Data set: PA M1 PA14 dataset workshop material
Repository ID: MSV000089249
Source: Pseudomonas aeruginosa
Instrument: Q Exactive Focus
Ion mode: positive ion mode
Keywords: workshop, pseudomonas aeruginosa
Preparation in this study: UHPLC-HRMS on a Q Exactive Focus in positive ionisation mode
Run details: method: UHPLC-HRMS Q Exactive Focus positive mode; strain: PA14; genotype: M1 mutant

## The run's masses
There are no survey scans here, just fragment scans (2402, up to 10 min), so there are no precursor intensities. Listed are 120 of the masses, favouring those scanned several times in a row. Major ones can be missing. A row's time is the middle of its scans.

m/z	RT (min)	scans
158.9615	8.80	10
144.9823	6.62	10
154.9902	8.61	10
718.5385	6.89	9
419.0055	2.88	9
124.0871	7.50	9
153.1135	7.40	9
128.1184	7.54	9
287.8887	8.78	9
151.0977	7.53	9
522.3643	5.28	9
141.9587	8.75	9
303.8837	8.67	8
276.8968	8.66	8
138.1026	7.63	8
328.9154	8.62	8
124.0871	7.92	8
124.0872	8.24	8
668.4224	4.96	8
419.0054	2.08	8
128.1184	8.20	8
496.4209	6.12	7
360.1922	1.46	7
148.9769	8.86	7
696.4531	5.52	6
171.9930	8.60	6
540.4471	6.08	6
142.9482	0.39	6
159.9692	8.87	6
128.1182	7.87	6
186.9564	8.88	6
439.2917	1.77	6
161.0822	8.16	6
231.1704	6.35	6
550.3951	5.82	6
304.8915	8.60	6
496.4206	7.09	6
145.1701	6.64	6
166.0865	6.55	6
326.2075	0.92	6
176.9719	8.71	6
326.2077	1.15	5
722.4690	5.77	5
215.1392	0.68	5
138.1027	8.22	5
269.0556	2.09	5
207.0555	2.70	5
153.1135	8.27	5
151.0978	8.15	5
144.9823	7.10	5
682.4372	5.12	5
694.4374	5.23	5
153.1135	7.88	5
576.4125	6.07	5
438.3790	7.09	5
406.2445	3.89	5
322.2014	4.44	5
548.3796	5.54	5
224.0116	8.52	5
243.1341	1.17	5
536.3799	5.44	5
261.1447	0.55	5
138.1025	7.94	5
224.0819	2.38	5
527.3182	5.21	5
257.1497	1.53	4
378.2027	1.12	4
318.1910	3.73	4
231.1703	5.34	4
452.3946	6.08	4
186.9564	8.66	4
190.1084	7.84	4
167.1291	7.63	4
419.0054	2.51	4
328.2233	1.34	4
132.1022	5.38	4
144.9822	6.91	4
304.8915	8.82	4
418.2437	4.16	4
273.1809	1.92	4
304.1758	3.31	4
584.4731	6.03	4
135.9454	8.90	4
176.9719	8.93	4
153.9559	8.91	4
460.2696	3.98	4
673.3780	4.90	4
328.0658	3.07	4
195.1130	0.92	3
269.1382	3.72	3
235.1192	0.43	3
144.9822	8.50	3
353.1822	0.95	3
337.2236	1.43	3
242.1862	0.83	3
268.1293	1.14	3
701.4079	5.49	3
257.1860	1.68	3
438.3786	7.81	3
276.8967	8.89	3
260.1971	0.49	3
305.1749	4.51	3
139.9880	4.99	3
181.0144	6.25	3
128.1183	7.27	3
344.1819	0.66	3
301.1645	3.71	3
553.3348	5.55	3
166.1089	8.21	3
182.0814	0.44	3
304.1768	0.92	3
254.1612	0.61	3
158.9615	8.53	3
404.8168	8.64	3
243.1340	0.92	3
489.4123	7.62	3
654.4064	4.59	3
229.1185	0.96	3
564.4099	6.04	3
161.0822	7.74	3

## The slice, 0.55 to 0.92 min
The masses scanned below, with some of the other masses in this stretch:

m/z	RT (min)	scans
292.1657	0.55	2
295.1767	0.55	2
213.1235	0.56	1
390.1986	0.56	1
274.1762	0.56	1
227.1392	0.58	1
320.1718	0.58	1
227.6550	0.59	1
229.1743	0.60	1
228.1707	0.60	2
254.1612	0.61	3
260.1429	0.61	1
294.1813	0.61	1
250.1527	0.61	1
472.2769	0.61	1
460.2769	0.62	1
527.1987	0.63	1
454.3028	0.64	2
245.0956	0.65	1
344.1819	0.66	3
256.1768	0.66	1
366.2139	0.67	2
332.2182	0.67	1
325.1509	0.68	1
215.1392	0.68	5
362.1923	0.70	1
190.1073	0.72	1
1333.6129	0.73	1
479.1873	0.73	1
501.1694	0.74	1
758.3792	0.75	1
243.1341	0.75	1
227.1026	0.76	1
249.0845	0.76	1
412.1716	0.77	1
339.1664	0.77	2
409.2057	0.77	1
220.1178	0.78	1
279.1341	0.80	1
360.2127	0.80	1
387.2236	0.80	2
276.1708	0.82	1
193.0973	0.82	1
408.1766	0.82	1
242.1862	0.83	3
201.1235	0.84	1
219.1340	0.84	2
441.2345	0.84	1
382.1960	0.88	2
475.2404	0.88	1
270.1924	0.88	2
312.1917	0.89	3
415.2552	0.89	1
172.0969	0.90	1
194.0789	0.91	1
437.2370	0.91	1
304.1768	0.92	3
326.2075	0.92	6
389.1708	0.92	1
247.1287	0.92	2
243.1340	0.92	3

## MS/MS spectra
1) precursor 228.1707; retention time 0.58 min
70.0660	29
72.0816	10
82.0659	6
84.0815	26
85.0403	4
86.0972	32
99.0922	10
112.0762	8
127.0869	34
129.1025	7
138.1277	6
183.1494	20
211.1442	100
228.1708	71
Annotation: Fragments: 211.1442 C11H19N2O2+, 127.0869 C6H11N2O+, 86.0972 C5H12N+, 70.0660 C4H8N+. Likely formula C11H21N3O2 ([M+H]+, ion C11H22N3O2+).
Structure candidates for C11H21N3O2 [M+H]+, most likely first:
  CC(C)CC1NC(=O)C(CCCN)NC1=O (in silico) 10%
  3-(4-aminobutyl)-6-propan-2-ylpiperazine-2,5-dione, CC(C)C1NC(=O)C(CCCCN)NC1=O (in silico) 4%
  other 86%

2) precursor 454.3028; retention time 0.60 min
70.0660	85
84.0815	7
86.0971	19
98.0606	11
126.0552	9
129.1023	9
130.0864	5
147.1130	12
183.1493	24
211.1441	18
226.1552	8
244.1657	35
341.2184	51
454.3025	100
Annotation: Fragment formulas: 341.2184 C16H29N4O4+, 244.1657 C11H22N3O3+, 70.0660 C4H8N+. Likely formula C22H39N5O5 ([M+H]+, ion C22H40N5O5+). Likely class: Polypeptides.
Structure candidates for C22H39N5O5 [M+H]+, most likely first:
  CCC(C)C(N)C(=O)N1CCCC1C(=O)N1CCCC1C(=O)NC(CCCCN)C(=O)O (in silico) 20%
  other 80%

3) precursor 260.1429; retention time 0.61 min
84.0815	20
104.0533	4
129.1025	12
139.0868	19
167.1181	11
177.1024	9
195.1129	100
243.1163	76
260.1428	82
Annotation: Fragment formulas: 243.1163 C11H19N2O2S+, 195.1129 C10H15N2O2+. Likely formula C11H21N3O2S ([M+H]+, ion C11H22N3O2S+).

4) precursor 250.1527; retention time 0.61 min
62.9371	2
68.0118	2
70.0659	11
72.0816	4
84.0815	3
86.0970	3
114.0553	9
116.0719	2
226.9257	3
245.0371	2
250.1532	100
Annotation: Appears at about the same time as scan 1, and the two masses fit one molecule, C11H21N3O2, as [M+H]+ there and [M+Na]+ here. That would make the ion C11H21N3NaO2+.

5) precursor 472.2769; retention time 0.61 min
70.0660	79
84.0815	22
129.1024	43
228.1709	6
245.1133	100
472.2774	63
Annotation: Assigned ions: 245.1133 C10H17N2O5+, 228.1709 C11H22N3O2+, 129.1024 C6H13N2O+, 84.0815 C5H10N+, 70.0660 C4H8N+. Likely formula C21H37N5O7 ([M+H]+, ion C21H38N5O7+).
Structure candidates for C21H37N5O7 [M+H]+, most likely first:
  CC(C)C(NC(=O)C(N)CCCCN)C(=O)N1CCCC1C(=O)NC(CCC(=O)O)C(=O)O (in silico) 20%
  other 80%

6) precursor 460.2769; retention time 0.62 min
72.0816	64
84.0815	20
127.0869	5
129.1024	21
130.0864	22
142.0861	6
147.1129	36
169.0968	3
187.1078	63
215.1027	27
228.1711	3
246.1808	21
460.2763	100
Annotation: Fragments: 246.1808 C11H24N3O3+, 215.1027 C9H15N2O4+, 187.1078 C8H15N2O3+, 147.1129 C6H15N2O2+, 130.0864 C6H12NO2+, 72.0816 C4H10N+. Likely formula C20H37N5O7 ([M+H]+, ion C20H38N5O7+). Likely class: Polypeptides.
Structure candidates for C20H37N5O7 [M+H]+, most likely first:
  CC(C)C(NC(=O)C(N)CC(=O)O)C(=O)NC(C(=O)NC(CCCCN)C(=O)O)C(C)C (in silico) 14%
  other 86%

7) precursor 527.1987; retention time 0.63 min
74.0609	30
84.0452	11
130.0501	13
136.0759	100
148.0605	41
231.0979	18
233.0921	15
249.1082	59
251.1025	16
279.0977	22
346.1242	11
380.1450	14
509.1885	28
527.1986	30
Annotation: Peaks explained: 509.1885 C22H29N4O10+, 279.0977 C13H15N2O5+, 249.1082 C9H17N2O6+, 148.0605 C5H10NO4+, 136.0759 C8H10NO+, 74.0609 C3H8NO+. Likely formula C22H30N4O11 ([M+H]+, ion C22H31N4O11+). Likely class: Polypeptides.
Structure candidates for C22H30N4O11 [M+H]+, most likely first:
  CC(O)C(NC(=O)C(CC(=O)O)NC(=O)C(N)Cc1ccc(O)cc1)C(=O)NC(CCC(=O)O)C(=O)O (in silico) 22%
  other 78%

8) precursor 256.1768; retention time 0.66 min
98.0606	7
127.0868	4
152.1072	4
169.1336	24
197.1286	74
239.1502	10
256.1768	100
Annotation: Fragments: 197.1286 C10H17N2O2+, 169.1336 C9H17N2O+. Likely formula C11H21N5O2 ([M+H]+, ion C11H22N5O2+). Likely class: Carboxylic acids and derivatives.
Structure candidates for C11H21N5O2 [M+H]+, most likely first:
  CC(C)C1NC(=O)C(CCCNC(=N)N)NC1=O (in silico) 18%
  other 82%

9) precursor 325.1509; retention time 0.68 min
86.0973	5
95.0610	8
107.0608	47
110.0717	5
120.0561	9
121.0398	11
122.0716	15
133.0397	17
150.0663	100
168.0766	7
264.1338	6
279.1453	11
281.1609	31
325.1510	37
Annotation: Assigned ions: 150.0663 C7H8N3O+, 107.0608 C6H7N2+. Likely formula C14H20N4O5 ([M+H]+, ion C14H21N4O5+). Likely class: Carboxylic acids and derivatives.
Structure candidates for C14H20N4O5 [M+H]+, most likely first:
  CCC(C)C(NC(=O)C1Cc2nc[nH]c2C(C(=O)O)N1)C(=O)O (in silico) 12%
  other 88%

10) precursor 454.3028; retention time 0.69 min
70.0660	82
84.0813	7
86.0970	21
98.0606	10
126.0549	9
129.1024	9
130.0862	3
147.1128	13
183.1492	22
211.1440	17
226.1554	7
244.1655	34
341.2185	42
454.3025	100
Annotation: Assigned product ions: 341.2185 C16H29N4O4+, 244.1655 C11H22N3O3+, 70.0660 C4H8N+. Likely formula C22H39N5O5 ([M+H]+, ion C22H40N5O5+). Likely class: Polypeptides.
Structure candidates for C22H39N5O5 [M+H]+, most likely first:
  CCC(C)C(N)C(=O)N1CCCC1C(=O)N1CCCC1C(=O)NC(CCCCN)C(=O)O (in silico) 20%
  other 80%

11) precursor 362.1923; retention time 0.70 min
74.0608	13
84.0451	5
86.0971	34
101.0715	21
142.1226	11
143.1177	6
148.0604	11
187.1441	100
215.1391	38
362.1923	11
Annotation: Assigned product ions: 215.1391 C10H19N2O3+, 187.1441 C9H19N2O2+, 86.0971 C5H12N+. Likely formula C15H27N3O7 ([M+H]+, ion C15H28N3O7+).

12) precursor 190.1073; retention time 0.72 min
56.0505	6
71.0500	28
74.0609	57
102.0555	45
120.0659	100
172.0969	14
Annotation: Assigned product ions: 120.0659 C4H10NO3+, 102.0555 C4H8NO2+, 74.0609 C3H8NO+. Composition C8H16NO4+; not identified further. Likely class: Carboxylic acids and derivatives.

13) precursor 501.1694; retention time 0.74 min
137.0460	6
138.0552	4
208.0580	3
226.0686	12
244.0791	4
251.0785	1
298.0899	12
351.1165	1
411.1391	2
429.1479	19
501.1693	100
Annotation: Fragment formulas: 429.1479 C16H26N2NaO10+, 298.0899 C11H17NNaO7+, 226.0686 C8H13NNaO5+. Likely (NAG)(anNAM)-None, CC(=O)NC1C(OC2C3COC(O3)C(NC(C)=O)C2OC(C)C(=O)O)OC(CO)C(O)C1O (C19H30N2O12, [M+Na]+).
Structure candidates for C19H30N2O12 [M+Na]+, most likely first:
  (NAG)(anNAM)-None, CC(=O)NC1C(OC2C3COC(O3)C(NC(C)=O)C2OC(C)C(=O)O)OC(CO)C(O)C1O 77%
  other 23%

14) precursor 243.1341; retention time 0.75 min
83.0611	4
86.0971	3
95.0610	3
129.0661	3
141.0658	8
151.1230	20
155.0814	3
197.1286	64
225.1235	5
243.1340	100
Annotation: Peaks explained: 225.1235 C11H17N2O3+, 197.1286 C10H17N2O2+, 155.0814 C7H11N2O2+, 151.1230 C9H15N2+, 141.0658 C6H9N2O2+, 83.0611 C4H7N2+. Likely formula C11H18N2O4 ([M+H]+, ion C11H19N2O4+). Likely class: Carboxylic acids and derivatives.

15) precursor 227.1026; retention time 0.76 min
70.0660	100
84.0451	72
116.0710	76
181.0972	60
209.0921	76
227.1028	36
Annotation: Neutral losses: H2O (water) to 209.0921, CH2O2 (formic acid (or H2O + CO)) to 181.0972. Diagnostic: 70.0660 pyrrolinium (proline/pyrrolidine immonium). Putatively PyroGlu-Pro (C10H14N2O4, [M+H]+): O=C1CCC(C(=O)N2CCCC2C(=O)O)N1. Class: Organic acids and derivatives / Carboxylic acids and derivatives.

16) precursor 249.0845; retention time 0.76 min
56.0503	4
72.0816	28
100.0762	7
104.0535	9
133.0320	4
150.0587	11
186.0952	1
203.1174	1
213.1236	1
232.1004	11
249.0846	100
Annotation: Elutes with scan 15, and the two masses fit one molecule, C10H14N2O4, as [M+H]+ there and [M+Na]+ here. Tentatively PyroGlu-Pro, O=C1CCC(C(=O)N2CCCC2C(=O)O)N1 or a related isomer (C10H14N2O4, [M+Na]+). Likely class: Carboxylic acids and derivatives. Another ion of the same compound would help confirm this.

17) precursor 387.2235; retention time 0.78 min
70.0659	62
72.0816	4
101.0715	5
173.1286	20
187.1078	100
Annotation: Fragments: 187.1078 C8H15N2O3+, 70.0659 C4H8N+. Likely formula C17H30N4O6 ([M+H]+, ion C17H31N4O6+).
Structure candidates for C17H30N4O6 [M+H]+, most likely first:
  CC(NC(=O)C1CCCN1C(=O)C(NC(=O)C(N)C(C)O)C(C)C)C(=O)O (in silico) 21%
  other 79%

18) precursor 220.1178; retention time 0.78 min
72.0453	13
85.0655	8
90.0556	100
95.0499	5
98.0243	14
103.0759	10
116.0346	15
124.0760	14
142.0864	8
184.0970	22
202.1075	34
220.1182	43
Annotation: Fragments: 202.1075 C9H16NO4+, 184.0970 C9H14NO3+, 90.0556 C3H8NO2+. pantothenic acid, C9H17NO5, [M+H]+, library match (level 2). SMILES CC(C)(CO)C(O)C(=O)NCCC(=O)O. Class: Organic oxygen compounds / Organooxygen compounds.

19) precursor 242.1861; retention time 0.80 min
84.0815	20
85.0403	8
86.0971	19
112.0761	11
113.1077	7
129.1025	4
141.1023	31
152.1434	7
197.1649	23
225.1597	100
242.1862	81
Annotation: Assigned ions: 225.1597 C12H21N2O2+, 197.1649 C11H21N2O+, 141.1023 C7H13N2O+, 84.0815 C5H10N+. Likely formula C12H23N3O2 ([M+H]+, ion C12H24N3O2+).
Structure candidates for C12H23N3O2 [M+H]+, most likely first:
  3-(4-aminobutyl)-6-(2-methylpropyl)piperazine-2,5-dione, CC(C)CC1NC(=O)C(CCCCN)NC1=O 40%
  3-(4-aminobutyl)-6-[(2S)-butan-2-yl]piperazine-2,5-dione, CCC(C)C1NC(=O)C(CCCCN)NC1=O (in silico) 10%
  other 50%

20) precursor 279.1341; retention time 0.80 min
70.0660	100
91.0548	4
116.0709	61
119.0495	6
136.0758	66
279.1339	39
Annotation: Marker ions: 136.0758 tyrosine immonium, 70.0660 pyrrolinium (proline/pyrrolidine immonium). Level 2: tyrosyl-proline | C14H18N2O4 | [M+H]+ | NC(Cc1ccc(O)cc1)C(=O)N1CCCC1C(=O)O. Compound class: Organic acids and derivatives > Carboxylic acids and derivatives.

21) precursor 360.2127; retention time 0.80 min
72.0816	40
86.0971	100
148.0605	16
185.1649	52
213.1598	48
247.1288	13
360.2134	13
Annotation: Assigned product ions: 213.1598 C11H21N2O2+, 185.1649 C10H21N2O+, 86.0971 C5H12N+. Likely formula C16H29N3O6 ([M+H]+, ion C16H30N3O6+). Likely class: Polypeptides.
Structure candidates for C16H29N3O6 [M+H]+, most likely first:
  Ile-Val-Glu, CCC(C)C(N)C(=O)NC(C(=O)NC(CCC(=O)O)C(=O)O)C(C)C 48%
  Leu-Val-Glu, CC(C)CC(N)C(=O)NC(C(=O)NC(CCC(=O)O)C(=O)O)C(C)C 6%
  Val-Ile-Glu, CCC(C)C(NC(=O)C(N)C(C)C)C(=O)NC(CCC(=O)O)C(=O)O 4%
  other 42%

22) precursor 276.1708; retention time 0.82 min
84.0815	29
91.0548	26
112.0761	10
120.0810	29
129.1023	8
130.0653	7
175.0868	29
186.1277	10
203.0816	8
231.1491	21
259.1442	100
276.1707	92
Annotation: Assigned ions: 259.1442 C15H19N2O2+, 120.0810 C8H10N+. Likely formula C15H21N3O2 ([M+H]+, ion C15H22N3O2+). Likely class: Carboxylic acids and derivatives.
Structure candidates for C15H21N3O2 [M+H]+, most likely first:
  3-(4-aminobutyl)-6-benzylpiperazine-2,5-dione, NCCCCC1NC(=O)C(Cc2ccccc2)NC1=O 17%
  CC(C)(N)CC1NC(=O)C(Cc2ccccc2)NC1=O (in silico) 5%
  other 78%

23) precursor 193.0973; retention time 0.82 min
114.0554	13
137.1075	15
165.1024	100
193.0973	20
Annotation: Assigned product ions: 165.1024 C9H13N2O+, 137.1075 C8H13N2+, 114.0554 C5H8NO2+. Composition C10H13N2O2+; not identified further.
Structure candidates for C10H12N2O2 [M+H]+, most likely first:
  O=C1C2CCCN2C(=O)C2=CCCN12 (in silico) 11%
  other 89%

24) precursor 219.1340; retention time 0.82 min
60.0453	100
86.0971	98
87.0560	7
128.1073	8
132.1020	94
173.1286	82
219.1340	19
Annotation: Peaks explained: 173.1286 C8H17N2O2+, 132.1020 C6H14NO2+, 128.1073 C7H14NO+, 87.0560 C3H7N2O+, 86.0971 C5H12N+, 60.0453 C2H6NO+. Tentatively Serylleucine, CC(C)CC(NC(=O)C(N)CO)C(=O)O or a related isomer (C9H18N2O4, [M+H]+). Likely class: Carboxylic acids and derivatives.

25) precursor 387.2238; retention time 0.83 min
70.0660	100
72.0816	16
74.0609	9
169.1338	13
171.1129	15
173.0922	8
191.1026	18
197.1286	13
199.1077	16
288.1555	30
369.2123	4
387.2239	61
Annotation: Assigned ions: 288.1555 C12H22N3O5+, 199.1077 C9H15N2O3+, 191.1026 C7H15N2O4+, 171.1129 C8H15N2O2+, 72.0816 C4H10N+, 70.0660 C4H8N+. Likely formula C17H30N4O6 ([M+H]+, ion C17H31N4O6+). Likely class: Polypeptides.
Structure candidates for C17H30N4O6 [M+H]+, most likely first:
  CC(NC(=O)C(NC(=O)C1CCCN1C(=O)C(N)C(C)C)C(C)O)C(=O)O (in silico) 18%
  other 82%

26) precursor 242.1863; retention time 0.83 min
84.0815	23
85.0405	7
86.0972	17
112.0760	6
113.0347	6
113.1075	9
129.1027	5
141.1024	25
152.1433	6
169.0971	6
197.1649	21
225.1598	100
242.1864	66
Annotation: Fragment formulas: 225.1598 C12H21N2O2+, 197.1649 C11H21N2O+, 141.1024 C7H13N2O+, 113.1075 C6H13N2+, 86.0972 C5H12N+, 84.0815 C5H10N+. Likely formula C12H23N3O2 ([M+H]+, ion C12H24N3O2+).
Structure candidates for C12H23N3O2 [M+H]+, most likely first:
  3-(4-aminobutyl)-6-(2-methylpropyl)piperazine-2,5-dione, CC(C)CC1NC(=O)C(CCCCN)NC1=O 40%
  3-(4-aminobutyl)-6-[(2S)-butan-2-yl]piperazine-2,5-dione, CCC(C)C1NC(=O)C(CCCCN)NC1=O (in silico) 10%
  other 50%

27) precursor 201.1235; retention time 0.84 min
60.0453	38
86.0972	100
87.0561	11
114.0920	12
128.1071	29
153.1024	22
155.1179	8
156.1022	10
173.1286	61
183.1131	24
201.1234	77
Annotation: Elutes with scan 24, and the two masses fit one molecule, C9H18N2O4, as [M+H]+ there and [M+H-H2O]+ here. The ion is then C9H17N2O3+.

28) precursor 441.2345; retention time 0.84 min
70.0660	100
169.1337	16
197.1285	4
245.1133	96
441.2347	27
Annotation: Peaks explained: 245.1133 C10H17N2O5+, 197.1285 C10H17N2O2+, 169.1337 C9H17N2O+, 70.0660 C4H8N+. Likely formula C20H32N4O7 ([M+H]+, ion C20H33N4O7+). Likely class: Polypeptides.
Structure candidates for C20H32N4O7 [M+H]+, most likely first:
  CC(C)C(NC(=O)C1CCCN1)C(=O)N1CCCC1C(=O)NC(CCC(=O)O)C(=O)O (in silico) 16%
  CC(C)C(N)C(=O)N1CCCC1C(=O)N1CCCC1C(=O)NC(CCC(=O)O)C(=O)O (in silico) 3%
  other 81%

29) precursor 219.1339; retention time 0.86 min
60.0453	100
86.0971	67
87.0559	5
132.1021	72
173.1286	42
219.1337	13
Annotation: Losses: C3H5NO2 (a serine residue) to 132.1021. [M+H]+, C9H18N2O4, CC(C)CC(NC(=O)C(N)CO)C(=O)O, Serylleucine [level 2] Stereochemistry is not determined. Belongs to Organic acids and derivatives / Carboxylic acids and derivatives.

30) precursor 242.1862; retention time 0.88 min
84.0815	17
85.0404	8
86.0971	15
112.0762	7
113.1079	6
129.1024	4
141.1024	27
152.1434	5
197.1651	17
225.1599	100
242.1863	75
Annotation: Fragments: 225.1599 C12H21N2O2+, 141.1024 C7H13N2O+. Likely formula C12H23N3O2 ([M+H]+, ion C12H24N3O2+).
Structure candidates for C12H23N3O2 [M+H]+, most likely first:
  3-(4-aminobutyl)-6-(2-methylpropyl)piperazine-2,5-dione, CC(C)CC1NC(=O)C(CCCCN)NC1=O 40%
  3-(4-aminobutyl)-6-[(2S)-butan-2-yl]piperazine-2,5-dione, CCC(C)C1NC(=O)C(CCCCN)NC1=O (in silico) 10%
  other 50%

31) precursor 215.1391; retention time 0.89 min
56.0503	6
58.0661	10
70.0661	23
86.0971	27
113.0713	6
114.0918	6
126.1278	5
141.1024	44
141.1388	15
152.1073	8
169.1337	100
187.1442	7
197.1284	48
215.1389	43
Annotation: Fragments: 197.1284 C10H17N2O2+, 169.1337 C9H17N2O+, 141.1388 C8H17N2+, 141.1024 C7H13N2O+, 86.0971 C5H12N+, 70.0661 C4H8N+. Likely formula C10H18N2O3 ([M+H]+, ion C10H19N2O3+).
Structure candidates for C10H18N2O3 [M+H]+, most likely first:
  CC(C)CC1NC(=O)C(C(C)O)NC1=O 23%
  3-butan-2-yl-6-(1-hydroxyethyl)piperazine-2,5-dione, CCC(C)C1NC(=O)C(C(C)O)NC1=O (in silico) 10%
  CC(C)CC1NC(C(C)C(=O)O)NC1=O 3%
  other 64%

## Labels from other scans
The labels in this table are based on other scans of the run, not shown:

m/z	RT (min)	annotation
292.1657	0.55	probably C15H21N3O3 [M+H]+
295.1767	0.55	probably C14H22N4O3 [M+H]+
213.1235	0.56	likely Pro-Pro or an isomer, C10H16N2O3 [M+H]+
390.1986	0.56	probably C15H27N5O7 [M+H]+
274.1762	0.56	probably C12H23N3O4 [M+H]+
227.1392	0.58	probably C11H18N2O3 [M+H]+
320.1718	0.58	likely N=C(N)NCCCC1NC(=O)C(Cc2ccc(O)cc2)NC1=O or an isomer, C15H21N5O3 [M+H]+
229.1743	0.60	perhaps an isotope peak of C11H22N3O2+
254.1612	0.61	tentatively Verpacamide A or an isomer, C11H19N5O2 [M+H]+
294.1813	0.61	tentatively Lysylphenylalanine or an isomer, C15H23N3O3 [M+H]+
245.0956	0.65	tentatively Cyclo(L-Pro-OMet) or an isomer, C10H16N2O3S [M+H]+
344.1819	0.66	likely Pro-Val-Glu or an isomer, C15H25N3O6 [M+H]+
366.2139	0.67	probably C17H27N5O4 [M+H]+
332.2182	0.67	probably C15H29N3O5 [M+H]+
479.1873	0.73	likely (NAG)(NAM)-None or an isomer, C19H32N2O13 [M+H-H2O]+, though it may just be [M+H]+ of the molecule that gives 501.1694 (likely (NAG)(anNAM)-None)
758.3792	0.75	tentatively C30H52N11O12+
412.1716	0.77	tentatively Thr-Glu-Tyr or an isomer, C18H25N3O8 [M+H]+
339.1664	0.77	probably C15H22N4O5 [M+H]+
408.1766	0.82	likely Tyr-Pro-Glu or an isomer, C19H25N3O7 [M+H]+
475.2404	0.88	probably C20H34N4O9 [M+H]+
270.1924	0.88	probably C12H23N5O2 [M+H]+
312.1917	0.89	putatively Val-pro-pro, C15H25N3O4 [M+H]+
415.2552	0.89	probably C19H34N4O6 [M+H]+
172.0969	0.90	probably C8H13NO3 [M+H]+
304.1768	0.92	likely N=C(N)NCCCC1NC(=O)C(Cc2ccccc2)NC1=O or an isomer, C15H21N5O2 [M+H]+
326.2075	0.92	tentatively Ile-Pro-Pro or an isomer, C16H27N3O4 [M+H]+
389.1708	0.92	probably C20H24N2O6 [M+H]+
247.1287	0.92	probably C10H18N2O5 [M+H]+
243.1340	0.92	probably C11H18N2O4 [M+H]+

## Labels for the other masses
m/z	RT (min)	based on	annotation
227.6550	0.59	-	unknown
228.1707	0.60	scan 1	probably C11H21N3O2 [M+H]+
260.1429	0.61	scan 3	probably C11H21N3O2S [M+H]+
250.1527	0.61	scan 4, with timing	probably [M+Na]+ of the molecule that gives 228.1707 (C11H21N3O2)
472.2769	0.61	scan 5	probably C21H37N5O7 [M+H]+
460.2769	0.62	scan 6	probably C20H37N5O7 [M+H]+
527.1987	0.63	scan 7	probably C22H30N4O11 [M+H]+
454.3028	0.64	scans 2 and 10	probably C22H39N5O5 [M+H]+
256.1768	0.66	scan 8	probably C11H21N5O2 [M+H]+
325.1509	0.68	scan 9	probably C14H20N4O5 [M+H]+
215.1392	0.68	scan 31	probably C10H18N2O3 [M+H]+
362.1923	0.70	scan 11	probably C15H27N3O7 [M+H]+
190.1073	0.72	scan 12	C8H16NO4+
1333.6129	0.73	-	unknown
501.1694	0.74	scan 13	likely (NAG)(anNAM)-None, C19H30N2O12 [M+Na]+
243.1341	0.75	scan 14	probably C11H18N2O4 [M+H]+
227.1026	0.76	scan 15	putatively PyroGlu-Pro, C10H14N2O4 [M+H]+
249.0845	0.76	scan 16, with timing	probably [M+Na]+ of the molecule that gives 227.1026 (putatively PyroGlu-Pro)
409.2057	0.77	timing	probably [M+Na]+ of the molecule that gives 387.2236 (C17H30N4O6)
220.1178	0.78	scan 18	putatively pantothenic acid, C9H17NO5 [M+H]+
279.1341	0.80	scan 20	putatively tyrosyl-proline, C14H18N2O4 [M+H]+
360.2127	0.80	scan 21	probably C16H29N3O6 [M+H]+
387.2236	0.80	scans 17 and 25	probably C17H30N4O6 [M+H]+
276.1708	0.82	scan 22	probably C15H21N3O2 [M+H]+
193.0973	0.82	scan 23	C10H13N2O2+
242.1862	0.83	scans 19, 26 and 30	probably C12H23N3O2 [M+H]+
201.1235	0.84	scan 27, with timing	probably [M+H-H2O]+ of the molecule that gives 219.1340 (putatively Serylleucine or an isomer)
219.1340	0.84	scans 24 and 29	putatively Serylleucine or an isomer, C9H18N2O4 [M+H]+
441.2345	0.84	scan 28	probably C20H32N4O7 [M+H]+
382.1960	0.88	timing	probably [M+Na]+ of the molecule that gives 360.2127 (C16H29N3O6)
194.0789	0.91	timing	probably [M+Na]+ of the molecule that gives 172.0969 (C8H13NO3)
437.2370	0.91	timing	probably [M+Na]+ of the molecule that gives 415.2552 (C19H34N4O6)

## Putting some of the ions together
- At 0.60 min, 2 masses probably come from one molecule, C11H21N3O2: 228.1707 [M+H]+ and 250.1527 [M+Na]+.
- At 0.76 min, 2 masses probably come from one molecule, putatively PyroGlu-Pro (C10H14N2O4): 227.1026 [M+H]+ and 249.0845 [M+Na]+.
- At 0.80 min, 2 masses probably come from one molecule, C16H29N3O6: 360.2127 [M+H]+ and 382.1960 [M+Na]+.
- At 0.80 min, 2 masses probably come from one molecule, C17H30N4O6: 387.2236 [M+H]+ and 409.2057 [M+Na]+.
- At 0.84 min, 2 masses probably come from one molecule, putatively Serylleucine or an isomer (C9H18N2O4): 219.1340 [M+H]+ and 201.1235 [M+H-H2O]+.
- At 0.89 min, 2 masses probably come from one molecule, C19H34N4O6: 415.2552 [M+H]+ and 437.2370 [M+Na]+.
- At 0.90 min, 2 masses probably come from one molecule, C8H13NO3: 172.0969 [M+H]+ and 194.0789 [M+Na]+.